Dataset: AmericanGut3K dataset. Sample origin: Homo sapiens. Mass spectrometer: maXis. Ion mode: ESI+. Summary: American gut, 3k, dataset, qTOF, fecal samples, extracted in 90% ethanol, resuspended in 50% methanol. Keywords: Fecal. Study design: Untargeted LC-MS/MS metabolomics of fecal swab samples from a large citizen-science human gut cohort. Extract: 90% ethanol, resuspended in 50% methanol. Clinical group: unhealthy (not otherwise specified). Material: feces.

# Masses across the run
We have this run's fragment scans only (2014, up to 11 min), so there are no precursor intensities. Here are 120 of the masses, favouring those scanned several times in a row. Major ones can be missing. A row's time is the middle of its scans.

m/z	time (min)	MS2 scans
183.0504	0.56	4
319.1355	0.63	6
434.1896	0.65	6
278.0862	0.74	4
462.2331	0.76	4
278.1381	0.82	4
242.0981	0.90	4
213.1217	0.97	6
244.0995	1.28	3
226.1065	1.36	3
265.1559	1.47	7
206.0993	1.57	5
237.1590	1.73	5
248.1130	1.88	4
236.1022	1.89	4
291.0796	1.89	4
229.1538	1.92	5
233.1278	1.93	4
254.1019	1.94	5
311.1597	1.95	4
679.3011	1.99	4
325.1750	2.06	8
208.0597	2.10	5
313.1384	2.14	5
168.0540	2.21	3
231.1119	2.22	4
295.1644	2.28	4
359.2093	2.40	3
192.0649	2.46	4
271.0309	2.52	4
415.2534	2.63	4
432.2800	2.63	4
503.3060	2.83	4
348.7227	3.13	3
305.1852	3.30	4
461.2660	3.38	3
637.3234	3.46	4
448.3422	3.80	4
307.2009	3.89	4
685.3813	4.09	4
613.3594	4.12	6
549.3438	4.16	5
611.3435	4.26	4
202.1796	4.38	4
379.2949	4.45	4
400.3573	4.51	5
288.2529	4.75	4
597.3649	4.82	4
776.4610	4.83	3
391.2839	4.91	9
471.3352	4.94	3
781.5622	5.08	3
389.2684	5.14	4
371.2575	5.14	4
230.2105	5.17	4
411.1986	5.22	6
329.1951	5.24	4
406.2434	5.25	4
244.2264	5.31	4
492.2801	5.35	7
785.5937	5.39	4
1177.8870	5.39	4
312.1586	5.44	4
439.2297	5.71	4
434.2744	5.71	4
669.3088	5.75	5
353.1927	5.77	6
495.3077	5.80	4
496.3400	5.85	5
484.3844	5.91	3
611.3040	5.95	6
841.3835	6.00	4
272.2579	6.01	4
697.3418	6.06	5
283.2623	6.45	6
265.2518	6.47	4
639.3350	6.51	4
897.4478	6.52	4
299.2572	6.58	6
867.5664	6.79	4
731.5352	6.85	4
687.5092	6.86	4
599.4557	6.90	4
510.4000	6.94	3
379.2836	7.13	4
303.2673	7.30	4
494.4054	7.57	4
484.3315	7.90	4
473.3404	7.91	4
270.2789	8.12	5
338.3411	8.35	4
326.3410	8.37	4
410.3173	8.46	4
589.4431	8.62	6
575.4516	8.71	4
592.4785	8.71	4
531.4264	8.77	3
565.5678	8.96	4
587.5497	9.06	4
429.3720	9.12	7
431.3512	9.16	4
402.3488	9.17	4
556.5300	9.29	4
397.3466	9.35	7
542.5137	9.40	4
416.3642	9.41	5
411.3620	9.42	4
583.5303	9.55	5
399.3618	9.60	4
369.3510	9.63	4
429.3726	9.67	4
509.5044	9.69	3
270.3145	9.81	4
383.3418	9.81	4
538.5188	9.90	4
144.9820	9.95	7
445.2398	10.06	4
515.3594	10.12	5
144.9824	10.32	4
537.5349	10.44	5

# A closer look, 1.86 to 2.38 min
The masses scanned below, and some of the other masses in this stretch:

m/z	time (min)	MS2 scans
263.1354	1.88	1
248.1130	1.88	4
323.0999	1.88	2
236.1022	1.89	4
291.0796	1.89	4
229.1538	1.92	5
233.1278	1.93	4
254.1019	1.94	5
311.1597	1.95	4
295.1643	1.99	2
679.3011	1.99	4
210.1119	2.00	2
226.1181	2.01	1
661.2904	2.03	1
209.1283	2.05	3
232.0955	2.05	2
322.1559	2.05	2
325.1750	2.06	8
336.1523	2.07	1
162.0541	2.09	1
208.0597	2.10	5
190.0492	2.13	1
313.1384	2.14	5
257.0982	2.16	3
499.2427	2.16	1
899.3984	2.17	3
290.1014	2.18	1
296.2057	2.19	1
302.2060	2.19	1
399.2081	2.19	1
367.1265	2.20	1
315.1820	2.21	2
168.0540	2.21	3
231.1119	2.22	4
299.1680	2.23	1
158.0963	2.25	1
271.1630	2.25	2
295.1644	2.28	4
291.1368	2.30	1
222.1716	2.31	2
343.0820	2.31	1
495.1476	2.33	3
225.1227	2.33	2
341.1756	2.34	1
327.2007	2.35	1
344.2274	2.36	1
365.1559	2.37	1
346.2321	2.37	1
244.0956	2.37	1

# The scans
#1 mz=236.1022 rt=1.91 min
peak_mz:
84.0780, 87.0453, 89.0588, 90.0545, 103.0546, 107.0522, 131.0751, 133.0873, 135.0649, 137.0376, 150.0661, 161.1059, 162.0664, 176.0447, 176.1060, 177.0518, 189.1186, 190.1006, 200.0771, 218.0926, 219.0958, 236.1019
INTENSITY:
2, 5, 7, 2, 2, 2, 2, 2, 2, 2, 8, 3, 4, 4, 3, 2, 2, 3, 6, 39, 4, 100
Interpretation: Peaks explained: 218.0926 C11H12N3O2+, 176.0447 C8H6N3O2+, 162.0664 C8H8N3O+, 150.0661 C7H8N3O+. C11H14N3O3+; most likely C11H13N3O3 as [M+H]+. No structure assigned. Estimated probability 0.81.

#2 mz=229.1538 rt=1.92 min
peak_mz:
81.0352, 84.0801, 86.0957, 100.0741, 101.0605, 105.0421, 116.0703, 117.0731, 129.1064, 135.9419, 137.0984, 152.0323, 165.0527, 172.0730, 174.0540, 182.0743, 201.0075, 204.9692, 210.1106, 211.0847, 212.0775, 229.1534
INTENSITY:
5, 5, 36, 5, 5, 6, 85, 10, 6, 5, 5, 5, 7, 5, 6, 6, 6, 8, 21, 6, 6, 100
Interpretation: Assigned product ions: 116.0703 C5H10NO2+, 101.0605 C5H9O2+, 100.0741 C5H10NO+, 86.0957 C5H12N+, 84.0801 C5H10N+. C11H21N2O3+; most likely C11H20N2O3 as [M+H]+. No structure assigned. Estimated probability 0.93.
Candidates for C11H20N2O3 [M+H]+, with the chance of each:
H-Ile-Pro-OH, CCC(C)C(N)C(=O)N1CCCC1C(=O)O 0.14
Leucylproline, CC(C)CC(N)C(=O)N1CCCC1C(=O)O 0.04
something else 0.82

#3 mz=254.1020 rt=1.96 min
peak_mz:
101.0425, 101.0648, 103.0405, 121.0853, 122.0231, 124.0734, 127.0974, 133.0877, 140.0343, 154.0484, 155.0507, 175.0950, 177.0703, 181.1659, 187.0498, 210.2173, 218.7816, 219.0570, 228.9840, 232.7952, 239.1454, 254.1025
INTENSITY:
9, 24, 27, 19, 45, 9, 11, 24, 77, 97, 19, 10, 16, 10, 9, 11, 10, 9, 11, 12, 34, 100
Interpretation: Peaks explained: 154.0484 C7H8NO3+, 140.0343 C6H6NO3+, 122.0231 C6H4NO2+. Best ion formula, uncertain: C12H16NO5+. Estimated probability 0.60.

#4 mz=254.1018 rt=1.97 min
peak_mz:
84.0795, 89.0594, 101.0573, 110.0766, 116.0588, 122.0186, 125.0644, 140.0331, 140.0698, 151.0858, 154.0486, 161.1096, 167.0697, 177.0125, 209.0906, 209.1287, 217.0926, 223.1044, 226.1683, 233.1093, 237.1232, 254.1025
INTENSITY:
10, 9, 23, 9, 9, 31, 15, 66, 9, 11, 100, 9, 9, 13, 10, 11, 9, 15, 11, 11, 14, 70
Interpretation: Assigned product ions: 154.0486 C7H8NO3+, 140.0331 C6H6NO3+. C12H16NO5+; most likely C12H15NO5 as [M+H]+. No structure assigned. Estimated probability 0.84.

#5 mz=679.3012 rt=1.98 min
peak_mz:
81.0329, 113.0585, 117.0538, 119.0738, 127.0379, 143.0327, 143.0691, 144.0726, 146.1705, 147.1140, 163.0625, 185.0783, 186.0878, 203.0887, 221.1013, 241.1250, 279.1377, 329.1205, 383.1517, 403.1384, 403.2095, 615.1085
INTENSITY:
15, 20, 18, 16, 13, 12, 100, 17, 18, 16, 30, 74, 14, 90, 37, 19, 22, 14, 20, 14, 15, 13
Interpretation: Best ion formula, uncertain: C27H51O19+. This scan alone may not settle the call.

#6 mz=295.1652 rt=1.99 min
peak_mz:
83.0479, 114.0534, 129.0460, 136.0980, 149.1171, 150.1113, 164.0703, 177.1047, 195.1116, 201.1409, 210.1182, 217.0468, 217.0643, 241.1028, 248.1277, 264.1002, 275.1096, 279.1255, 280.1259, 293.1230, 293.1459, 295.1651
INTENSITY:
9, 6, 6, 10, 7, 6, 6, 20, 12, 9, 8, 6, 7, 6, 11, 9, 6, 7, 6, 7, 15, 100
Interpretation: Best ion formula, uncertain: C15H23N2O4+. This scan alone may not settle the call.

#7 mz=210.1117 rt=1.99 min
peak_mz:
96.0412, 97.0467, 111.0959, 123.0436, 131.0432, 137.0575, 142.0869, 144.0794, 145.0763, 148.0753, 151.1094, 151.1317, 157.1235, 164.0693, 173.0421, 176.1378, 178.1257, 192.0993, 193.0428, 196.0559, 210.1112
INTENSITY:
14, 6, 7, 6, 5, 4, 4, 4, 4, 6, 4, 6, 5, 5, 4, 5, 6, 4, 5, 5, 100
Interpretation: Mass differences fit C2H6O to 164.0693. Best ion formula, uncertain: C11H16NO3+.

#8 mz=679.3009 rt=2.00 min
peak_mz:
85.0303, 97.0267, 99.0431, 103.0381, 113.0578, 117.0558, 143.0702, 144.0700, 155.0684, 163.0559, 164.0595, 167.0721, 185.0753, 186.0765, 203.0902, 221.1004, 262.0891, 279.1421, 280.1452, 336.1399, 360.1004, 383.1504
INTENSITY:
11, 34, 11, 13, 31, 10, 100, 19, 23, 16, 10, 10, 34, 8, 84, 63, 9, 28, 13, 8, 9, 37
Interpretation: Peaks explained: 203.0902 C9H15O5+, 143.0702 C7H11O3+. C27H51O19+; most likely C27H50O19 as [M+H]+. No structure assigned. Estimated probability 0.80.

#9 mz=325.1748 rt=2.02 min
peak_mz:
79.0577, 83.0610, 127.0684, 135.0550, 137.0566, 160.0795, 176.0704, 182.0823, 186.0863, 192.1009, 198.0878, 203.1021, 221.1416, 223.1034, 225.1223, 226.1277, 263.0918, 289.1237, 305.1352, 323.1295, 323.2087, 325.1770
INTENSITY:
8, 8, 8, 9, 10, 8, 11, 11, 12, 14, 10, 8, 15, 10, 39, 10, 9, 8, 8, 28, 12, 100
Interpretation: Best ion formula, uncertain: C16H25N2O5+. This scan alone may not settle the call.

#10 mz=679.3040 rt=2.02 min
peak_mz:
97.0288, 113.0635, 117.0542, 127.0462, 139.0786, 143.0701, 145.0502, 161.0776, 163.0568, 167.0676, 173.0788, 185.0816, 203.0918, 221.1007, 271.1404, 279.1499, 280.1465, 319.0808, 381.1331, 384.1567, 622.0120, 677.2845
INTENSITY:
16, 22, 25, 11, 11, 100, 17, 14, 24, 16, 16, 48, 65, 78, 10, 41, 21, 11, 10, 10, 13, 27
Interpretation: C27H51O19+; most likely C27H50O19 as [M+H]+. No structure assigned. This scan alone may not settle the call. Estimated probability 0.79.

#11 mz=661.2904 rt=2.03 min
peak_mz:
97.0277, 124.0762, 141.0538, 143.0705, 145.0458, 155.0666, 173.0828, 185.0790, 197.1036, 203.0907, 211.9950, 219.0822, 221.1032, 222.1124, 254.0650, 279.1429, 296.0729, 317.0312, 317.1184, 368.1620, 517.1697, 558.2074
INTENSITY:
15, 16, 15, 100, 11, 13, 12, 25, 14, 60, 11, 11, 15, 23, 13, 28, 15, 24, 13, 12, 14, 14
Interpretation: Best ion formula, uncertain: C27H49O18+. Another ion of the same compound would help confirm this. Estimated probability 0.79.

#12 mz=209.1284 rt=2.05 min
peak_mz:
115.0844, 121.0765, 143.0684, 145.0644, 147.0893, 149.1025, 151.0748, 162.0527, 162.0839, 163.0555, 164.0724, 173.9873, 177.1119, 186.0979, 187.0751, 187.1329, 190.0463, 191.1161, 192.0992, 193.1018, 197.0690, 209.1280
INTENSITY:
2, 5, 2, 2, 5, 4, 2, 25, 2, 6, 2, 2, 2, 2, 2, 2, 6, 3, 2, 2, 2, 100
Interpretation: Assigned product ions: 191.1161 C11H15N2O+, 121.0765 C7H9N2+. Best ion formula, uncertain: C11H17N2O2+.

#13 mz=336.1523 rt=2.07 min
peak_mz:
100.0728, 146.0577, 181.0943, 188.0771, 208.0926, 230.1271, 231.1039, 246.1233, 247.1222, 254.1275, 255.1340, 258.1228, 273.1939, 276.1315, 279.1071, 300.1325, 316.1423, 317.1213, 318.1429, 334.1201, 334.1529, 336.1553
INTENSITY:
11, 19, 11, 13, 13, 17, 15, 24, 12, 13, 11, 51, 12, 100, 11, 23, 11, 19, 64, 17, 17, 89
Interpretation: Mass differences fit H2O to 318.1429, 2 H2O to 300.1325, C2H4O2 to 276.1315. Tentative formulas, best first: C16H22N3O5+ 0.23; C14H23N3NaO5+ 0.11. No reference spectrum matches.

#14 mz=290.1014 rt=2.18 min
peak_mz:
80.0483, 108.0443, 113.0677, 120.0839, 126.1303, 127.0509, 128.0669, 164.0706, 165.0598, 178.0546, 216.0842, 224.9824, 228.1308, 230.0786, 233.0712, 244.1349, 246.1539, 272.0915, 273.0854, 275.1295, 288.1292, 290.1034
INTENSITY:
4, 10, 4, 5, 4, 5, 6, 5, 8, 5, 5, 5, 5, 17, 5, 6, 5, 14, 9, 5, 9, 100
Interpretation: Mass differences fit H2O to 272.0915, C2H4O2 to 230.0786. No formula scored well. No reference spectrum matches.

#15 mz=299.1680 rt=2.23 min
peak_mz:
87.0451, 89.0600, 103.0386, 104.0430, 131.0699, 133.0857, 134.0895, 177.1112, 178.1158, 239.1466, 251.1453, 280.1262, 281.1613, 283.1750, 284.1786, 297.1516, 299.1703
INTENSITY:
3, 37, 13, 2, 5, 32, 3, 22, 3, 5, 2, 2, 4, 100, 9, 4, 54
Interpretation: By mass alone: 103.0386 C4H7O3+, 89.0600 C4H9O2+. Often a marker: 89.0600 (polyethylene glycol unit); isomers are possible. Tentative formulas, best first: C12H27O8+ 0.67. The first would be C12H26O8 as [M+H]+. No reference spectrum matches.

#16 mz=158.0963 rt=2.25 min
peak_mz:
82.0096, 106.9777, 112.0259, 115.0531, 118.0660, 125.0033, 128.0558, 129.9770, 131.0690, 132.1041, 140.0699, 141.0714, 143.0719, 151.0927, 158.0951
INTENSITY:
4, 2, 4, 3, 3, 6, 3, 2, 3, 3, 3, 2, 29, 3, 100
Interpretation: Ion formula C11H12N+; adduct and structure open. Possibly formed in the source. Estimated probability 0.93.

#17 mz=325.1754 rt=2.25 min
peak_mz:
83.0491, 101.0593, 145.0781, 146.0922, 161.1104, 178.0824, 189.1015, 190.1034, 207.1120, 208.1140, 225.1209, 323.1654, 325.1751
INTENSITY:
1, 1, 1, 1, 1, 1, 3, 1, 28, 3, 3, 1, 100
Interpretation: Best ion formula, uncertain: C16H25N2O5+. This scan alone may not settle the call. Estimated probability 0.71.

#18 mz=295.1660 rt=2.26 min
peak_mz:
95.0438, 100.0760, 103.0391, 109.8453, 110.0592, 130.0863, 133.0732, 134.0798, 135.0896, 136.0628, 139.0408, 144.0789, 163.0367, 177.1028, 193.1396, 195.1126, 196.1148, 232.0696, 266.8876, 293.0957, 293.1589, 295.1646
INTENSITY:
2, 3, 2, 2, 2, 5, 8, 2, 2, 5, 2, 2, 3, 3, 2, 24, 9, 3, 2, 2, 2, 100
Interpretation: C15H23N2O4+; most likely C15H22N2O4 as [M+H]+. No structure assigned. This scan alone may not settle the call. Estimated probability 0.87.

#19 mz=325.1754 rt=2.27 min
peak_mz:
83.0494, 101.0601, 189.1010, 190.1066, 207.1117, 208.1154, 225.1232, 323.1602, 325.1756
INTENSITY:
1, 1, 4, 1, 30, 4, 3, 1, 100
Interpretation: Best ion formula, uncertain: C16H25N2O5+. This scan alone may not settle the call. Estimated probability 0.62.

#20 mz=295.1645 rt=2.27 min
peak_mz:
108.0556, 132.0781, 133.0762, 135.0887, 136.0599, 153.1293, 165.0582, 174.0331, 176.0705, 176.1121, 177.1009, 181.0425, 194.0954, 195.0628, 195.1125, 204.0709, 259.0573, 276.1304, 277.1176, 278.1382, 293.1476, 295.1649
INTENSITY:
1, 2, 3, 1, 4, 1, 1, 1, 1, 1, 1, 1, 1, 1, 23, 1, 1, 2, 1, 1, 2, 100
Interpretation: C15H23N2O4+; most likely C15H22N2O4 as [M+H]+. No structure assigned. This scan alone may not settle the call. Estimated probability 0.77.

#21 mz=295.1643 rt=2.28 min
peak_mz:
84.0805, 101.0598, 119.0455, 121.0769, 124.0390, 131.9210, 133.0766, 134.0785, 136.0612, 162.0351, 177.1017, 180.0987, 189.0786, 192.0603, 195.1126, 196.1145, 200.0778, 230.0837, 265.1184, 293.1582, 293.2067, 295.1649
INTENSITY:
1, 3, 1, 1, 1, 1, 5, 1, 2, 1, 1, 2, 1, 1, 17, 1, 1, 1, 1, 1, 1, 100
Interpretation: Best ion formula, uncertain: C15H23N2O4+. Estimated probability 0.61.

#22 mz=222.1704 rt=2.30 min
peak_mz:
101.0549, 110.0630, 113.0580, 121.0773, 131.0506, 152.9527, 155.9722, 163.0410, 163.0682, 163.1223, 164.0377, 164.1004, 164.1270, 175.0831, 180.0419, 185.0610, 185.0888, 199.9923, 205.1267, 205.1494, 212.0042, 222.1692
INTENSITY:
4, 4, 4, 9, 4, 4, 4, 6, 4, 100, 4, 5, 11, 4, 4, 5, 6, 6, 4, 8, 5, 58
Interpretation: C11H20N5+; most likely C11H19N5 as [M+H]+. No structure assigned. This scan alone may not settle the call. Estimated probability 0.90.

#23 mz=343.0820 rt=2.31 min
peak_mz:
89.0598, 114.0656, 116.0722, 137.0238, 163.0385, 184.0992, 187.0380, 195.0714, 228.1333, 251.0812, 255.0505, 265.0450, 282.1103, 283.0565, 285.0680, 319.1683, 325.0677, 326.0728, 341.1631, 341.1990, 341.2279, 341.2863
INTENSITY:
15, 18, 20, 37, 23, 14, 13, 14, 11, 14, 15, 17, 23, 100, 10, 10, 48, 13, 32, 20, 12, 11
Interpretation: Best ion formula, uncertain: C18H15O7+.

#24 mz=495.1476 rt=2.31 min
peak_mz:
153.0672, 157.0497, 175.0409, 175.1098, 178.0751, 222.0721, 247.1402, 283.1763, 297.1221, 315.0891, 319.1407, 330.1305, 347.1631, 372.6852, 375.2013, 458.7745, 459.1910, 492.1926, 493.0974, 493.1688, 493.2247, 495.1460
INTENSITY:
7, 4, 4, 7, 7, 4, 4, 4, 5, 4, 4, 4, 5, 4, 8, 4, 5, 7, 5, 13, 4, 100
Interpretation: Best ion formula, uncertain: C19H28KN4O9+. Another ion of the same compound would help confirm this. Estimated probability 0.62.

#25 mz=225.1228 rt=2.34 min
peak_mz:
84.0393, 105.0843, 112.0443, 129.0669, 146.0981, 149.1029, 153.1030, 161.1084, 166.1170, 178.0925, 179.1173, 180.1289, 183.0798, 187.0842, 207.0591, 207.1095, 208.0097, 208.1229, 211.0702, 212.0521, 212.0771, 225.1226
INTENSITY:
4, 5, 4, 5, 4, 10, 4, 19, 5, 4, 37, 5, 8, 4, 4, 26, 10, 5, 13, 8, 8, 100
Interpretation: Mass differences fit CH2O2 to 179.1173. Ion formula C11H17N2O3+; adduct and structure open.

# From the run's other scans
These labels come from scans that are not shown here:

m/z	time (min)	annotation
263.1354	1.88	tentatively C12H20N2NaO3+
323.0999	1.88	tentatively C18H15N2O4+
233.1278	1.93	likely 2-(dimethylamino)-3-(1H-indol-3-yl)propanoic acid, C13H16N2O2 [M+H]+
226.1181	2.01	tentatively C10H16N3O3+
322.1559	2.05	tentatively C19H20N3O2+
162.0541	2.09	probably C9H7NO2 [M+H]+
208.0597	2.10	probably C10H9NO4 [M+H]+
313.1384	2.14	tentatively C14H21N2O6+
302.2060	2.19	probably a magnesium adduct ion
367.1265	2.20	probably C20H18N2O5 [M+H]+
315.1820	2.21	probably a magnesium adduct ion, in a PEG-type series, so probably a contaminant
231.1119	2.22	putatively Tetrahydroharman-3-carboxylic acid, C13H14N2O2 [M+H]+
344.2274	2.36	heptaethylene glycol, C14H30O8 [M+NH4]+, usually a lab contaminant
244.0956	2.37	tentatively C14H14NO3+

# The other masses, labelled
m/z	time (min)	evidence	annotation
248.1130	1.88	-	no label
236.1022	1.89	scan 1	probably C11H13N3O3 [M+H]+
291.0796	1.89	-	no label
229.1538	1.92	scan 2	probably C11H20N2O3 [M+H]+
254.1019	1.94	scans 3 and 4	probably C12H15NO5 [M+H]+
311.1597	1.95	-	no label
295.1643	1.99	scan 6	tentatively C15H23N2O4+
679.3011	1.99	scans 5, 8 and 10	probably C27H50O19 [M+H]+
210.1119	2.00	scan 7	tentatively C11H16NO3+
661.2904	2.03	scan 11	tentatively C27H49O18+
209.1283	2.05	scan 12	tentatively C11H17N2O2+
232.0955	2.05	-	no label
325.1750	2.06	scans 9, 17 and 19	tentatively C16H25N2O5+
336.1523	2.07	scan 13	no label
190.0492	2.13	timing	probably [M+H-H2O]+ of the molecule that gives 208.0597 (C10H9NO4)
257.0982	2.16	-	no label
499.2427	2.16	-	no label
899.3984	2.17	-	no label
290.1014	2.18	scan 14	no label
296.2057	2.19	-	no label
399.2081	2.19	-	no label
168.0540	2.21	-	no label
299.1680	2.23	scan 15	no label
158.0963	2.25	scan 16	C11H12N+
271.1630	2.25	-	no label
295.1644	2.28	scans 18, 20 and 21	probably C15H22N2O4 [M+H]+
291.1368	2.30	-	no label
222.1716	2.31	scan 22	probably C11H19N5 [M+H]+
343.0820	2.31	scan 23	tentatively C18H15O7+
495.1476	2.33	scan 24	tentatively C19H28KN4O9+
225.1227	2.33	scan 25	probably C11H17N2O3+
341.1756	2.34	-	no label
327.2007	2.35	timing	probably [M+H]+ of the molecule that gives 344.2274 (heptaethylene glycol), usually a lab contaminant
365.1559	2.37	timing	probably [M+K]+ of the molecule that gives 344.2274 (heptaethylene glycol), usually a lab contaminant
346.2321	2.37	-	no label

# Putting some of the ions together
- At 2.10 min, 2 masses probably come from one molecule, C10H9NO4: 208.0597 [M+H]+ and 190.0492 [M+H-H2O]+.
- At 2.36 min, 3 masses probably come from one molecule, heptaethylene glycol (C14H30O8), usually a lab contaminant: 344.2274 [M+NH4]+, 327.2007 [M+H]+ and 365.1559 [M+K]+.